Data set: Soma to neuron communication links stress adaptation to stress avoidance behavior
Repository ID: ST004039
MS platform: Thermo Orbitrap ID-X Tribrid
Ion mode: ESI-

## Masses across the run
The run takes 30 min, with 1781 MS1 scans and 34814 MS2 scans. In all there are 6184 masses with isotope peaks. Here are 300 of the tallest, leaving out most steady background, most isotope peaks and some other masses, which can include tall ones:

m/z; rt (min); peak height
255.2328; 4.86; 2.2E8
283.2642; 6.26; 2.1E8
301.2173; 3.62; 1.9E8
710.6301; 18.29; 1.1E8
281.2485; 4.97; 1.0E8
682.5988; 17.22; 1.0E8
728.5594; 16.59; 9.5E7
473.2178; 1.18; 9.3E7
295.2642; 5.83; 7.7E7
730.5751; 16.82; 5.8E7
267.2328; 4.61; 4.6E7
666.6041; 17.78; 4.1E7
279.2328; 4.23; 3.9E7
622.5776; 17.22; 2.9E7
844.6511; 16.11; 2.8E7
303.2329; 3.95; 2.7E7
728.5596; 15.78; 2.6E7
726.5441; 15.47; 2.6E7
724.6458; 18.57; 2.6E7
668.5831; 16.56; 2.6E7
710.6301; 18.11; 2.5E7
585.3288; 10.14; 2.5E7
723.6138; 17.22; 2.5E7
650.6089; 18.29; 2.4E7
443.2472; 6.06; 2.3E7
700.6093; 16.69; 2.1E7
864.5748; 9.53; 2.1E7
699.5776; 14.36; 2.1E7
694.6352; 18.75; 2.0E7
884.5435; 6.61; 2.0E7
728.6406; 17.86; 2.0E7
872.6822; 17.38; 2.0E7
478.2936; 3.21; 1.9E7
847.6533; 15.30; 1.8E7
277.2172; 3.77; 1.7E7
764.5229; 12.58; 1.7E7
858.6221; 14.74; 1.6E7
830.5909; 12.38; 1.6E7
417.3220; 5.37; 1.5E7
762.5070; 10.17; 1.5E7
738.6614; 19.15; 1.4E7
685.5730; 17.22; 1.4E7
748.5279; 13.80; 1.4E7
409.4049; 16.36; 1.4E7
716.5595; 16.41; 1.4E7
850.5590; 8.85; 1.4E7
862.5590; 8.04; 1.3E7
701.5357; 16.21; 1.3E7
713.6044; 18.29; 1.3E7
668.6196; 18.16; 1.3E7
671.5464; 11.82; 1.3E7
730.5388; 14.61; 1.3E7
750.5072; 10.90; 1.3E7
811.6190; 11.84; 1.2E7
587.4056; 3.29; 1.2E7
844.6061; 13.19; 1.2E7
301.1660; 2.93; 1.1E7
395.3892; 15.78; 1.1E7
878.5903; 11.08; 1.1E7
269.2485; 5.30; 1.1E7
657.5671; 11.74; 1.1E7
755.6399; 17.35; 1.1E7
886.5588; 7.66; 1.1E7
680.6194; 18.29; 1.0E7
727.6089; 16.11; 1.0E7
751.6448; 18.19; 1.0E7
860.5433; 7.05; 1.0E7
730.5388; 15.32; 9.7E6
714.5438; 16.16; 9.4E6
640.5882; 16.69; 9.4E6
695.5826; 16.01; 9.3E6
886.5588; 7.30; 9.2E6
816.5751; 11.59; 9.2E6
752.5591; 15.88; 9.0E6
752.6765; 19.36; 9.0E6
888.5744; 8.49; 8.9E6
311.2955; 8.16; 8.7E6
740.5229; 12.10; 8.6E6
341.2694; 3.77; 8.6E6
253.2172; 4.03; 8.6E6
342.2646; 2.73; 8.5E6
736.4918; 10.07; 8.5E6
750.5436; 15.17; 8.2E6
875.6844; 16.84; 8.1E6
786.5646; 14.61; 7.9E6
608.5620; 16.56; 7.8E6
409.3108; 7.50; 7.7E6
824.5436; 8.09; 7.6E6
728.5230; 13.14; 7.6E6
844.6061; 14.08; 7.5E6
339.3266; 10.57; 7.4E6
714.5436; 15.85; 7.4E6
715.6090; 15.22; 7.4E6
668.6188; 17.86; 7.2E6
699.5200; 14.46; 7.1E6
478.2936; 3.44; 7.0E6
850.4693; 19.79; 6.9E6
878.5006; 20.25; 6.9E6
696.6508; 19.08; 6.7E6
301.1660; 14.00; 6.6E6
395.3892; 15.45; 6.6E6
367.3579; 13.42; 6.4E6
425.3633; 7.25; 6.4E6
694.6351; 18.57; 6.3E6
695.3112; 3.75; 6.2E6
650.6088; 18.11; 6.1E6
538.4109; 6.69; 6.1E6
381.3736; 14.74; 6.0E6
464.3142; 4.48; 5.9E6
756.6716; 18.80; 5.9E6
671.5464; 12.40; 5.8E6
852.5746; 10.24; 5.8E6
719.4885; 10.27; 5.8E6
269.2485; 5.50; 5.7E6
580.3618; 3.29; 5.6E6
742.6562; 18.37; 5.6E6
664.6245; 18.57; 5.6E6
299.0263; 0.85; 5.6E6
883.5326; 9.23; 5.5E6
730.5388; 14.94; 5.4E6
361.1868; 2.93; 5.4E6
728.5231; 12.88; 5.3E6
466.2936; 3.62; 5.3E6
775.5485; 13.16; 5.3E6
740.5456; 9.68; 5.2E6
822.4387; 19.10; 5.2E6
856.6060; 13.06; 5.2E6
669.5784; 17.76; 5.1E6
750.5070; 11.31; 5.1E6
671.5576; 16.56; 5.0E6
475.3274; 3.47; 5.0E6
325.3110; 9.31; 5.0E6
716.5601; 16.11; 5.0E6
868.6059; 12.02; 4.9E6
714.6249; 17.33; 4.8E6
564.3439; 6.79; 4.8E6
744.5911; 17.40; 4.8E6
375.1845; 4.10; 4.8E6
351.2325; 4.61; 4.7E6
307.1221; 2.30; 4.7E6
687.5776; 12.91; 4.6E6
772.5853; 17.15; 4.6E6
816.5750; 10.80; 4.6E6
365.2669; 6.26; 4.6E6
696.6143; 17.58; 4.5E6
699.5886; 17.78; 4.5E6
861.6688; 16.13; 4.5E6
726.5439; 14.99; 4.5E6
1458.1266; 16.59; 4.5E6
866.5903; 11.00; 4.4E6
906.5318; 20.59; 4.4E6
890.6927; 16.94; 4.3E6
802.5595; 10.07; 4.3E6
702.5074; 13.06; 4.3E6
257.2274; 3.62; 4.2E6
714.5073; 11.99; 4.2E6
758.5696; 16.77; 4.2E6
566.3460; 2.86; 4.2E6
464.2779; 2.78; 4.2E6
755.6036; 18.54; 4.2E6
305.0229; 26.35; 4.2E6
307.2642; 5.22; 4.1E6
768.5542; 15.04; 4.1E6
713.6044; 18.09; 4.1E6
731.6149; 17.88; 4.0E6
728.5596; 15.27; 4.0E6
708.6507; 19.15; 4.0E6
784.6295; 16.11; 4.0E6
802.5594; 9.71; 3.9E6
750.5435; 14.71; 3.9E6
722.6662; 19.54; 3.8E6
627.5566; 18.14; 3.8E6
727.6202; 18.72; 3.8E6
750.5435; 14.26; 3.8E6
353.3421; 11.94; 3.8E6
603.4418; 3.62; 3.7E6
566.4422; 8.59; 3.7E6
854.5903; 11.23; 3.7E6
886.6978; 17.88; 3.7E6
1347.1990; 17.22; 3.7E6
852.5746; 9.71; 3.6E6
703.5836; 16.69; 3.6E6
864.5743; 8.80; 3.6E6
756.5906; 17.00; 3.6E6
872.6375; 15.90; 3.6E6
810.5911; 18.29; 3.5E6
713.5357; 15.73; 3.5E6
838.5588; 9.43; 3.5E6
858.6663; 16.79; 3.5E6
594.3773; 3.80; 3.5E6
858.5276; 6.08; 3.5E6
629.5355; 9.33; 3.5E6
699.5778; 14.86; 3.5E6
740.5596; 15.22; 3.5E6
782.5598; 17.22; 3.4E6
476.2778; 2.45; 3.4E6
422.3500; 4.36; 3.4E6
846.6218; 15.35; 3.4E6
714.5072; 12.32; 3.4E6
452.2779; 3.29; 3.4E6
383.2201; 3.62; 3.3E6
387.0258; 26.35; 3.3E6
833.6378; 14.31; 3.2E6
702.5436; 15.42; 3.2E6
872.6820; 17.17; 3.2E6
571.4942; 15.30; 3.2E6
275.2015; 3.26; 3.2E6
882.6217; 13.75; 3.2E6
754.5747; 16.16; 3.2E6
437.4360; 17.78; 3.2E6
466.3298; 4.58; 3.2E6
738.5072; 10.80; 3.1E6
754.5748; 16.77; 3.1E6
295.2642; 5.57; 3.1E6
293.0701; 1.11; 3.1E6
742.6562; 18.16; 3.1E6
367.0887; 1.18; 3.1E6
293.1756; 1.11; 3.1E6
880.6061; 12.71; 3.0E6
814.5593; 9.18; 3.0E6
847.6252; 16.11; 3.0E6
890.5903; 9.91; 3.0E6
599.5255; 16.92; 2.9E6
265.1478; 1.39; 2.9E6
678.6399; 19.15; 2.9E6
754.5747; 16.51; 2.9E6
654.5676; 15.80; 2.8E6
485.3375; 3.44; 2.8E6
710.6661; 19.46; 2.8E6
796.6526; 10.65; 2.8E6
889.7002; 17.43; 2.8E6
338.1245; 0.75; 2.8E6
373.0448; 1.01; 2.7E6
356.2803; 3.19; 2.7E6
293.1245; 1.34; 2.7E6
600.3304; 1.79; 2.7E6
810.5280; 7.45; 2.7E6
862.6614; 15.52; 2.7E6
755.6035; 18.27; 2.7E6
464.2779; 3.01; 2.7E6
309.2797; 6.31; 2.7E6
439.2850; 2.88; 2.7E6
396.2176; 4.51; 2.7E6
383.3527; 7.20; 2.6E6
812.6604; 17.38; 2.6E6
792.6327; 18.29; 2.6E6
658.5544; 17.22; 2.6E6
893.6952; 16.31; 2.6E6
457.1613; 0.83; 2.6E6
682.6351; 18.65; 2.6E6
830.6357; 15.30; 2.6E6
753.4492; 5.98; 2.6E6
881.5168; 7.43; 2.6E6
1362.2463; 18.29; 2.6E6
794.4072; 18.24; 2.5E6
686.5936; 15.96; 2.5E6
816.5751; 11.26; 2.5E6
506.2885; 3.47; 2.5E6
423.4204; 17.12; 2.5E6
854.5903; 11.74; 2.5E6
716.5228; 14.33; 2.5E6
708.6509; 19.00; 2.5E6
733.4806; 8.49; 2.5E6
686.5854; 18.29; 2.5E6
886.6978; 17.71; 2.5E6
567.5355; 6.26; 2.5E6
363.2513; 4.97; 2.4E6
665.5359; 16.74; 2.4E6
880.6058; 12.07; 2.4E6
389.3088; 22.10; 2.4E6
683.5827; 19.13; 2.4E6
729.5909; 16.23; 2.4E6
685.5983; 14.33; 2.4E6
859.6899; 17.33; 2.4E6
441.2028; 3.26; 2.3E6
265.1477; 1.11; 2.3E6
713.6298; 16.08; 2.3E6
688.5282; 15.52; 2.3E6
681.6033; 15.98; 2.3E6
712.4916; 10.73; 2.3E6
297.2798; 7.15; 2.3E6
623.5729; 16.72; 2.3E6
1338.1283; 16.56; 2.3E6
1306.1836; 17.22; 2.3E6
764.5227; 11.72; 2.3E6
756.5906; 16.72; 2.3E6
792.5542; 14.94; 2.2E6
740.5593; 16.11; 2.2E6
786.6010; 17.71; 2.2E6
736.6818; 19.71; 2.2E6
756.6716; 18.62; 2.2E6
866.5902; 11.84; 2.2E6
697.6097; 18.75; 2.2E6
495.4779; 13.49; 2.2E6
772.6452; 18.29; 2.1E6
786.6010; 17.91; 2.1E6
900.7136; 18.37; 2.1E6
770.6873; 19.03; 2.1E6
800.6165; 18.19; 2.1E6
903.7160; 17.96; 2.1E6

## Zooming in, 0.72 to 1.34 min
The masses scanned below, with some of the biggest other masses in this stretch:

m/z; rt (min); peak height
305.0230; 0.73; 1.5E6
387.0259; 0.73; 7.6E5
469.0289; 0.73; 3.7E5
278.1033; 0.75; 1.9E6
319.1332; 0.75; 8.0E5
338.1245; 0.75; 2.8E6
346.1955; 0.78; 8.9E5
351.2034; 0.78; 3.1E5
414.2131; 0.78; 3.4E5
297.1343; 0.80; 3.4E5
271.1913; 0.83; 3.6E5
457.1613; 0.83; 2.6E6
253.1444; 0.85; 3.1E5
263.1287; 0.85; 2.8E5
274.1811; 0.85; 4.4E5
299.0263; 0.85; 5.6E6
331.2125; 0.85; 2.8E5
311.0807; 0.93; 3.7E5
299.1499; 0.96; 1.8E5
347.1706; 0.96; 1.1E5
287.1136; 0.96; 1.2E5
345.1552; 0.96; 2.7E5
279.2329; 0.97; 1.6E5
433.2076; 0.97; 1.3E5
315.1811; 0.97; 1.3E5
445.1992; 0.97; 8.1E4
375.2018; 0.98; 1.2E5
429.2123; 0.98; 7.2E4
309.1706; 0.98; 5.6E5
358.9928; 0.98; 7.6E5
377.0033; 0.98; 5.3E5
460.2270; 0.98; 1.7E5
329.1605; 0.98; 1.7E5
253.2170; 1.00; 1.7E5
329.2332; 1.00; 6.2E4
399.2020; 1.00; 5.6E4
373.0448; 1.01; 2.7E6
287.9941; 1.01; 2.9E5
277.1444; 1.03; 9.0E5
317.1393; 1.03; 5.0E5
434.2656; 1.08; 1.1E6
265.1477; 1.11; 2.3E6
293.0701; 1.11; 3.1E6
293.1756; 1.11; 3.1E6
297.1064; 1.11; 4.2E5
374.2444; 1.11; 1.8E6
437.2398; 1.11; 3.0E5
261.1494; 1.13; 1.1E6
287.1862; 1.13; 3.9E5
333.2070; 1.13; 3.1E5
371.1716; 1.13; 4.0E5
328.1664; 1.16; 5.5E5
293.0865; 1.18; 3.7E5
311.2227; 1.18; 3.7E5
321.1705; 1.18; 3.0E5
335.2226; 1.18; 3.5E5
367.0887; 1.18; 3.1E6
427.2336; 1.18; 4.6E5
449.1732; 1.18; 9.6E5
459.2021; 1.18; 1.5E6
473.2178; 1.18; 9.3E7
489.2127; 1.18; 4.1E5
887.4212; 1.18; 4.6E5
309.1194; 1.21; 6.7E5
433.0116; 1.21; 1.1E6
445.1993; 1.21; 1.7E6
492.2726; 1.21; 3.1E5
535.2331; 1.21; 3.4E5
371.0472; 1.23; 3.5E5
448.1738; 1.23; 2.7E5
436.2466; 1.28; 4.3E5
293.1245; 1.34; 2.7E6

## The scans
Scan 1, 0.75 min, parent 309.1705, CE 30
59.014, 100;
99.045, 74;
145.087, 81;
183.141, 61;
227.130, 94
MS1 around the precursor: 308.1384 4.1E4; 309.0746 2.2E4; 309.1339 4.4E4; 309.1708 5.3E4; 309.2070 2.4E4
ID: The ion is C17H25O5-. (p = 0.93).
Assigned peaks: 227.130 = C12H19O4- (loss of C5H6O); 145.087 = C7H13O3-; 99.045 = C5H7O2-; 59.014 = C2H3O2-

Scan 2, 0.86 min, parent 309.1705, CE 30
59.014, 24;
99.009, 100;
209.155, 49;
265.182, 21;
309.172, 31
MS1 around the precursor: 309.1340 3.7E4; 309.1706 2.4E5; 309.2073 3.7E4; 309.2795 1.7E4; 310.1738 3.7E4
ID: Tentative composition C17H25O5-. (p = 0.54).
Assigned peaks: 309.172 = precursor; 209.155 = C13H21O2-; 99.009 = C4H3O3-; 59.014 = C2H3O2-

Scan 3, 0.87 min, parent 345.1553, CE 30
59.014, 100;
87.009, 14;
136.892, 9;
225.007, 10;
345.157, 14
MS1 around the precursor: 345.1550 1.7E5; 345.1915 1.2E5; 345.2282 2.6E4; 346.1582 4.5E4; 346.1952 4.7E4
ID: Tentative composition C16H25O8-. (p = 0.85) The spectrum may be mixed.
Assigned peaks: 345.157 = precursor; 87.009 = C3H3O3-; 59.014 = C2H3O2-

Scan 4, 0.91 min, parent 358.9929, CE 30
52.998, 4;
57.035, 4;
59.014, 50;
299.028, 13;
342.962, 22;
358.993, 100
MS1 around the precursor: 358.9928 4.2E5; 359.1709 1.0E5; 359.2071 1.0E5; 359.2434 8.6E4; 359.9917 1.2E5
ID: Ranked ion formulas (unconfirmed): C13H12ClN2O4S2-, score 0.12. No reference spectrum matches. The spectrum may be mixed.

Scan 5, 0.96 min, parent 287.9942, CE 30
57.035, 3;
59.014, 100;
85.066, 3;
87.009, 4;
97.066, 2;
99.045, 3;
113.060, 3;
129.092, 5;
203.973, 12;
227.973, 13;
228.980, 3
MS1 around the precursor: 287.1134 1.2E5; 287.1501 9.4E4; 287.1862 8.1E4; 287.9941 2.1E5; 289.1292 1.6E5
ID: Neutral losses: C2H4O2 to 227.973. Ranked ion formulas (unconfirmed): C8H8N3O5P2-, score 0.13; C10H8Cl2N3O3-, score 0.12. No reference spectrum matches.

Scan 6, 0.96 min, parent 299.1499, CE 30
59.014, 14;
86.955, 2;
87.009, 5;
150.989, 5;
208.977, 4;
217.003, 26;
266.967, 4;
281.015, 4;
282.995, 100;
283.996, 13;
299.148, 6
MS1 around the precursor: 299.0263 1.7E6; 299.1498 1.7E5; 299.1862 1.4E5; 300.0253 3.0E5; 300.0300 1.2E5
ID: Tentative composition C15H23O6-. Another ion of the same compound would help confirm this. The spectrum may be mixed.

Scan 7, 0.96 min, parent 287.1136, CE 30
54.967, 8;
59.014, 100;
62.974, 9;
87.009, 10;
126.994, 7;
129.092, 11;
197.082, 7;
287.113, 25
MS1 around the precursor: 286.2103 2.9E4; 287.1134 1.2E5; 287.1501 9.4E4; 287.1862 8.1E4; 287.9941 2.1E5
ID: Tentative composition C13H19O7-. (p = 0.67) The spectrum may be mixed.
Assigned peaks: 287.113 = precursor; 197.082 = C10H13O4- (loss of C3H6O3); 129.092 = C7H13O2-; 87.009 = C3H3O3-; 59.014 = C2H3O2-

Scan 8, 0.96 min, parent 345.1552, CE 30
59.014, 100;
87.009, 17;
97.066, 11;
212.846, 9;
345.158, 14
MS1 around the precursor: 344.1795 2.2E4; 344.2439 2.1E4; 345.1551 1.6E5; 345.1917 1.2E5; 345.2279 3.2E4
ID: Tentative composition C16H25O8-. (p = 0.88) The spectrum may be mixed.
Assigned peaks: 345.158 = precursor; 97.066 = C6H9O-; 87.009 = C3H3O3-; 59.014 = C2H3O2-

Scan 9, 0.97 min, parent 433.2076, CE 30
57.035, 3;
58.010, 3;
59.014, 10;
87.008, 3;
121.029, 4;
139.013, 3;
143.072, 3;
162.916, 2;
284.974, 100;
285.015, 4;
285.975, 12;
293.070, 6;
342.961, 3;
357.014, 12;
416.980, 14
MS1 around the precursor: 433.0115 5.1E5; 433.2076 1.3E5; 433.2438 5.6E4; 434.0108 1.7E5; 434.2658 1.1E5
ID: Tentative composition C20H33O10-. Another ion of the same compound would help confirm this. Some main peaks are unassigned, so the spectrum may be mixed. The spectrum may be mixed.

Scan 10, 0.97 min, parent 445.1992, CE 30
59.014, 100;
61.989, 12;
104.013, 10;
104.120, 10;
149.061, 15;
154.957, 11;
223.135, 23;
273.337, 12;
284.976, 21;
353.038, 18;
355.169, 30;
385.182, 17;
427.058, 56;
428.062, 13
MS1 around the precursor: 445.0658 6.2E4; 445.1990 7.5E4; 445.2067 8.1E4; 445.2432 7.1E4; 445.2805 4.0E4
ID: No confident formula. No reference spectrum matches. The spectrum may be mixed.

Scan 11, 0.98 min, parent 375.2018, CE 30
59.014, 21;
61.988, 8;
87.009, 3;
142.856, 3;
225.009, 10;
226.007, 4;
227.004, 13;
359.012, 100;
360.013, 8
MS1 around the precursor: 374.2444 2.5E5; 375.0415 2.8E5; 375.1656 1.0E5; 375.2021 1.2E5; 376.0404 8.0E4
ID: The ion is C18H31O8-. Another ion of the same compound would help confirm this. Some main peaks are unassigned, so the spectrum may be mixed. The spectrum may be mixed.

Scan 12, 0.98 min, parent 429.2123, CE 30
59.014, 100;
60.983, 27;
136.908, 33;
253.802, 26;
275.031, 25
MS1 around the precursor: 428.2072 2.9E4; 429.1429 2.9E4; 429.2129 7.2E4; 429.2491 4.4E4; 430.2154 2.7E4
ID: Tentative composition C21H33O9-. A better scan would help confirm this. The spectrum may be mixed.

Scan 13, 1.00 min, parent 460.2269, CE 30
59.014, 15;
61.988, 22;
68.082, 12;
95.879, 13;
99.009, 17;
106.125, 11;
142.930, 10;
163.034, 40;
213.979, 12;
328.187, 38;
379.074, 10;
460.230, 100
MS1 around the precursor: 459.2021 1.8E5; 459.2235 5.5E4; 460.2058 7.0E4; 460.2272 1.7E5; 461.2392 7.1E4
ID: Tentative composition C22H35O10-. The selected precursor is its M+1 isotope peak.

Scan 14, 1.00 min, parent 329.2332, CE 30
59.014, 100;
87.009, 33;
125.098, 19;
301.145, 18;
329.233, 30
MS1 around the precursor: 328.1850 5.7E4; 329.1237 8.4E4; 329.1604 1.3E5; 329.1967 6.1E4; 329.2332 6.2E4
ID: Tentative composition C18H33O5-. (p = 0.85) The spectrum may be mixed.
Assigned peaks: 329.233 = precursor; 87.009 = C3H3O3-; 59.014 = C2H3O2-

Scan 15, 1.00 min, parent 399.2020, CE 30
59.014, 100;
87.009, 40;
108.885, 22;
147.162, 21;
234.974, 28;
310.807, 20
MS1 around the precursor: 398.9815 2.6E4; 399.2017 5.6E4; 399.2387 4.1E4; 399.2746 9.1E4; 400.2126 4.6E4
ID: Tentative composition C20H31O8-. A better scan would help confirm this. (p = 0.89) The spectrum may be mixed.
Assigned peaks: 87.009 = C3H3O3-; 59.014 = C2H3O2-

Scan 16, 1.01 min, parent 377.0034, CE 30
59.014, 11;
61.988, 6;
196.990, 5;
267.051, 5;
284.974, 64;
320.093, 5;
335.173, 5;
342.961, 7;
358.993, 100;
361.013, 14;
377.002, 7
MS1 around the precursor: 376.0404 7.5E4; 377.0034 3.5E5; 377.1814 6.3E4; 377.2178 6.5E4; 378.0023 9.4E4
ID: Neutral losses: H2O to 358.993. No confident formula. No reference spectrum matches.

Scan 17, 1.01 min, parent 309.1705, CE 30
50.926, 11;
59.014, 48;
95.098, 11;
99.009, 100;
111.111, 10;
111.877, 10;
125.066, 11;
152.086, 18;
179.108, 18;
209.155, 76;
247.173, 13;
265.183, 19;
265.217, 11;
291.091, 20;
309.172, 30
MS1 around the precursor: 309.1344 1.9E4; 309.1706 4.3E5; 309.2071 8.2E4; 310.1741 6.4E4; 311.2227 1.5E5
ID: Tentative composition C17H25O5-. A better scan would help confirm this. (p = 0.88).
Assigned peaks: 309.172 = precursor; 209.155 = C13H21O2-; 179.108 = C11H15O2-; 99.009 = C4H3O3-; 59.014 = C2H3O2-

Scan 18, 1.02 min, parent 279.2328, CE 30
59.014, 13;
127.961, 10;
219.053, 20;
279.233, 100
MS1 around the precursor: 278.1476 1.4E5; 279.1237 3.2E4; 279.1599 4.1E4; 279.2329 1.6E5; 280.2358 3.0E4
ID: Tentative composition C18H31O2-. Another ion of the same compound would help confirm this.

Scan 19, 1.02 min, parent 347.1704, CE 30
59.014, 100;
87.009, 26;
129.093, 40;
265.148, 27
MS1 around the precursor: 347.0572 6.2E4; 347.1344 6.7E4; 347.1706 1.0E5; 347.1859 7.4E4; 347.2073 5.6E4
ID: Tentative composition C16H27O8-. A better scan would help confirm this. (p = 0.85) The spectrum may be mixed.
Assigned peaks: 129.093 = C7H13O2-; 87.009 = C3H3O3-; 59.014 = C2H3O2-

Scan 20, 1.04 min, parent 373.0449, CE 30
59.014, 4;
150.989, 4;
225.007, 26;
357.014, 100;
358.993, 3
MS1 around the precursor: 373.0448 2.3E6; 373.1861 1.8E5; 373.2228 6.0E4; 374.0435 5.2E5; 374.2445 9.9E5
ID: Ranked ion formulas (unconfirmed): C12H13N4O8S-, score 0.17. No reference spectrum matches.

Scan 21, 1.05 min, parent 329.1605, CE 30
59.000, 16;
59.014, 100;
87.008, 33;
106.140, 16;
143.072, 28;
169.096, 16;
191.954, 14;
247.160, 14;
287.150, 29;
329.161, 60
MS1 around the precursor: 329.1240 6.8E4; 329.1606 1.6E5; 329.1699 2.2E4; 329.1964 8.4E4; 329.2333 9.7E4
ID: Tentative composition C16H25O7-. A better scan would help confirm this. (p = 0.83) The spectrum may be mixed.
Assigned peaks: 329.161 = precursor; 287.150 = C14H23O6- (loss of C2H2O); 143.072 = C7H11O3-; 87.008 = C3H3O3-; 59.014 = C2H3O2-

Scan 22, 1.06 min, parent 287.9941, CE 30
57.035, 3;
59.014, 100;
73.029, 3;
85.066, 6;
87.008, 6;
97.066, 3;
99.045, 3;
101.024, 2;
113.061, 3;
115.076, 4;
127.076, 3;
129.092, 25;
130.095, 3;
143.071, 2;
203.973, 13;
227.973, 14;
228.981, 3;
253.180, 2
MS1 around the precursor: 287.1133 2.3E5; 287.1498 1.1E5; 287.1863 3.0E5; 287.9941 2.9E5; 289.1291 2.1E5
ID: Neutral losses: C2H4O2 to 227.973. No confident formula. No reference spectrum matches.

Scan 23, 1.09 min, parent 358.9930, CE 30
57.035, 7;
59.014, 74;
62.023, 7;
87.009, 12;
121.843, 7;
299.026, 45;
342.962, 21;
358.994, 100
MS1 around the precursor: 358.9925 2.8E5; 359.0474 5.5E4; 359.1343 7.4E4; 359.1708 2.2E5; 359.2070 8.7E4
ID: Ranked ion formulas (unconfirmed): C13H12ClN2O4S2-, score 0.23. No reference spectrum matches. The spectrum may be mixed.

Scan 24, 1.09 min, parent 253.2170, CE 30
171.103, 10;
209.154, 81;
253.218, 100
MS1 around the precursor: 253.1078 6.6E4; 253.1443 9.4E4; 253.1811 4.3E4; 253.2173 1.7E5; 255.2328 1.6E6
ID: Likely the lipid FA 16:1 (C16H30O2, [M-H]-). (p = 0.71) The spectrum may be mixed.
Assigned peaks: 253.218 = precursor; 209.154 = C13H21O2- (loss of C3H8)

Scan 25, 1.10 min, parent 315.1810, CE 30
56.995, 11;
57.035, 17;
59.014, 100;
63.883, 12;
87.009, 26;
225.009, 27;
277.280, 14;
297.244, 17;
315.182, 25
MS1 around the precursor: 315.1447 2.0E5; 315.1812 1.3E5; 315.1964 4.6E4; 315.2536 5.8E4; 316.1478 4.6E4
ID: The ion is C16H27O6-. A better scan would help confirm this. (p = 0.97) The spectrum may be mixed.
Assigned peaks: 315.182 = precursor; 87.009 = C3H3O3-; 59.014 = C2H3O2-; 57.035 = C3H5O-

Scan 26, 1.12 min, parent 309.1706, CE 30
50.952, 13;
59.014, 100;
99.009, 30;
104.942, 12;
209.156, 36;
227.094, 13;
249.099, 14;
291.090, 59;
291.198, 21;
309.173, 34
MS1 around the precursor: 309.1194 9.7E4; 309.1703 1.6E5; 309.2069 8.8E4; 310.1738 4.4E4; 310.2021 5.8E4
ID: Tentative composition C17H25O5-. A better scan would help confirm this. The spectrum may be mixed.

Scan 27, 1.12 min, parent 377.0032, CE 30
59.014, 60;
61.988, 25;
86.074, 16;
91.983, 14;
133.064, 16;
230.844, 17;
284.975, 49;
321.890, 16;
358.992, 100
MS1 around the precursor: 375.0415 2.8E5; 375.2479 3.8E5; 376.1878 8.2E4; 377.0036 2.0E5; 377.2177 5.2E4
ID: Neutral losses: H2O to 358.992. No confident formula. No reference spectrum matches.

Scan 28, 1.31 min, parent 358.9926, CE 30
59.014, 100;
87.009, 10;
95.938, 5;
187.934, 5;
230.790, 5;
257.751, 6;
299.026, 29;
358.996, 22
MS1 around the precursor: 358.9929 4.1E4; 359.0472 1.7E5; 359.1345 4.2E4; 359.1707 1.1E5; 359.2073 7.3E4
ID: Ranked ion formulas (unconfirmed): C9H11O13S-, score 0.61; C13H12ClN2O4S2-, score 0.39. Top candidate: [M-H]- of C9H12O13S. Under C9H11O13S-: fragments: 299.026 C8H11O12-, 87.009 C3H3O3-, 59.014 C2H3O2-. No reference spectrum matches. The spectrum may be mixed.

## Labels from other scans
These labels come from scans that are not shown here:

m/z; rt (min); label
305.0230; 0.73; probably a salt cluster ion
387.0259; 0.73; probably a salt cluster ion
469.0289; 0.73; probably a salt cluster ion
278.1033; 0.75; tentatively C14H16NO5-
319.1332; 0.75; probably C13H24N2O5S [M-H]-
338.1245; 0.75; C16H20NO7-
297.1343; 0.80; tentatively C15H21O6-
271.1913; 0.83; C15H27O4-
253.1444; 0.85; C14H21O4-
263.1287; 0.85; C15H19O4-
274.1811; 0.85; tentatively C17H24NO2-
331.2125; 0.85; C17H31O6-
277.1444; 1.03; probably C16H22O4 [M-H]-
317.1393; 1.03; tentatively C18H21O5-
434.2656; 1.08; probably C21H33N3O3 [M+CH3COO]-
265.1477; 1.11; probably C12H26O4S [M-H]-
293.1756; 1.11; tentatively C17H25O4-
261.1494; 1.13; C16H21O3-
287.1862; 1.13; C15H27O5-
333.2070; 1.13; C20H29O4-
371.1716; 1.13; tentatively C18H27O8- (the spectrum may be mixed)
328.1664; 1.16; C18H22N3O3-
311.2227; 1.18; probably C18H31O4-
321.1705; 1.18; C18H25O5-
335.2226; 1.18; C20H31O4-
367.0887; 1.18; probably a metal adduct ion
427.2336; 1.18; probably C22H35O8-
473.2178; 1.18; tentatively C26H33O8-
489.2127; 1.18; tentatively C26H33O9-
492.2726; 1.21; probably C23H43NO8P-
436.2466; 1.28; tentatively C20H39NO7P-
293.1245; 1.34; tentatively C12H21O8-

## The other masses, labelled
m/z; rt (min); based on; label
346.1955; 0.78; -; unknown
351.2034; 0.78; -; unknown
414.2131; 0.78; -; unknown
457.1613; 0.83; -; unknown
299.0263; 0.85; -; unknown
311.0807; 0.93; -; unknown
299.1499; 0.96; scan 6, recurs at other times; tentatively C15H23O6- (the spectrum may be mixed) (perhaps background, or a peak's tail)
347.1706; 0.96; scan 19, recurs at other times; tentatively C16H27O8- (the spectrum may be mixed) (perhaps background, or a peak's tail)
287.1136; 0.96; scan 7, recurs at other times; tentatively C13H19O7- (the spectrum may be mixed) (perhaps background, or a peak's tail)
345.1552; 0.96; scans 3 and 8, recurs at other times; tentatively C16H25O8- (the spectrum may be mixed) (perhaps background, or a peak's tail)
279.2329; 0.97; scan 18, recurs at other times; tentatively C18H31O2- (perhaps background, or a peak's tail)
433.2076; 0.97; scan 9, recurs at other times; tentatively C20H33O10- (the spectrum may be mixed) (perhaps background, or a peak's tail)
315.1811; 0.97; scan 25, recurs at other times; probably C16H27O6- (the spectrum may be mixed) (perhaps background, or a peak's tail)
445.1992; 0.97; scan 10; unknown
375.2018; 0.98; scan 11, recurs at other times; probably C18H31O8- (the spectrum may be mixed) (perhaps background, or a peak's tail)
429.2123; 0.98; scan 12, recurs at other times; tentatively C21H33O9- (the spectrum may be mixed) (perhaps background, or a peak's tail)
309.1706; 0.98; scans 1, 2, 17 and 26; C17H25O5-
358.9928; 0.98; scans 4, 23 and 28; unknown
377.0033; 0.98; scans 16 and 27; unknown
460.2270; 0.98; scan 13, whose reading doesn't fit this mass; unknown
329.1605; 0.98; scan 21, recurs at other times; tentatively C16H25O7- (the spectrum may be mixed) (perhaps background, or a peak's tail)
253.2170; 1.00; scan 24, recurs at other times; likely FA 16:1, C16H30O2 [M-H]- (the spectrum may be mixed) (perhaps background, or a peak's tail)
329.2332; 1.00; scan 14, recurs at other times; tentatively C18H33O5- (the spectrum may be mixed) (perhaps background, or a peak's tail)
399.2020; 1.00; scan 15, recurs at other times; tentatively C20H31O8- (the spectrum may be mixed) (perhaps background, or a peak's tail)
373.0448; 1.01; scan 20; unknown
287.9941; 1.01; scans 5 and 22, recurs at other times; unknown (perhaps background, or a peak's tail)
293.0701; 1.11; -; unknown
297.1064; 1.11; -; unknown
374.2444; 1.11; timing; probably [M-H]- of the molecule that gives 434.2656 (C21H33N3O3)
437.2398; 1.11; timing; probably [M+NO3]- of the molecule that gives 434.2656 (C21H33N3O3)
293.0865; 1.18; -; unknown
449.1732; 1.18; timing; probably [M+Cl]- of the molecule that gives 473.2178 (tentatively C24H30O6)
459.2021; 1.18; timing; probably [M+HCOO]- of the molecule that gives 473.2178 (tentatively C24H30O6)
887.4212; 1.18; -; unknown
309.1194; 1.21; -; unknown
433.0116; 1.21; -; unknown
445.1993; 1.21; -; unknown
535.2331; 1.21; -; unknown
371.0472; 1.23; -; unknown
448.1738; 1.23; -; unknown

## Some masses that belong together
- At 1.08 min, 3 masses probably come from one molecule, C21H33N3O3: 434.2656 [M+CH3COO]-, 374.2444 [M-H]- and 437.2398 [M+NO3]-.
- At 1.18 min, 3 masses probably come from one molecule, C24H30O6: 473.2178 [M+CH3COO]-, 459.2021 [M+HCOO]- and 449.1732 [M+Cl]-.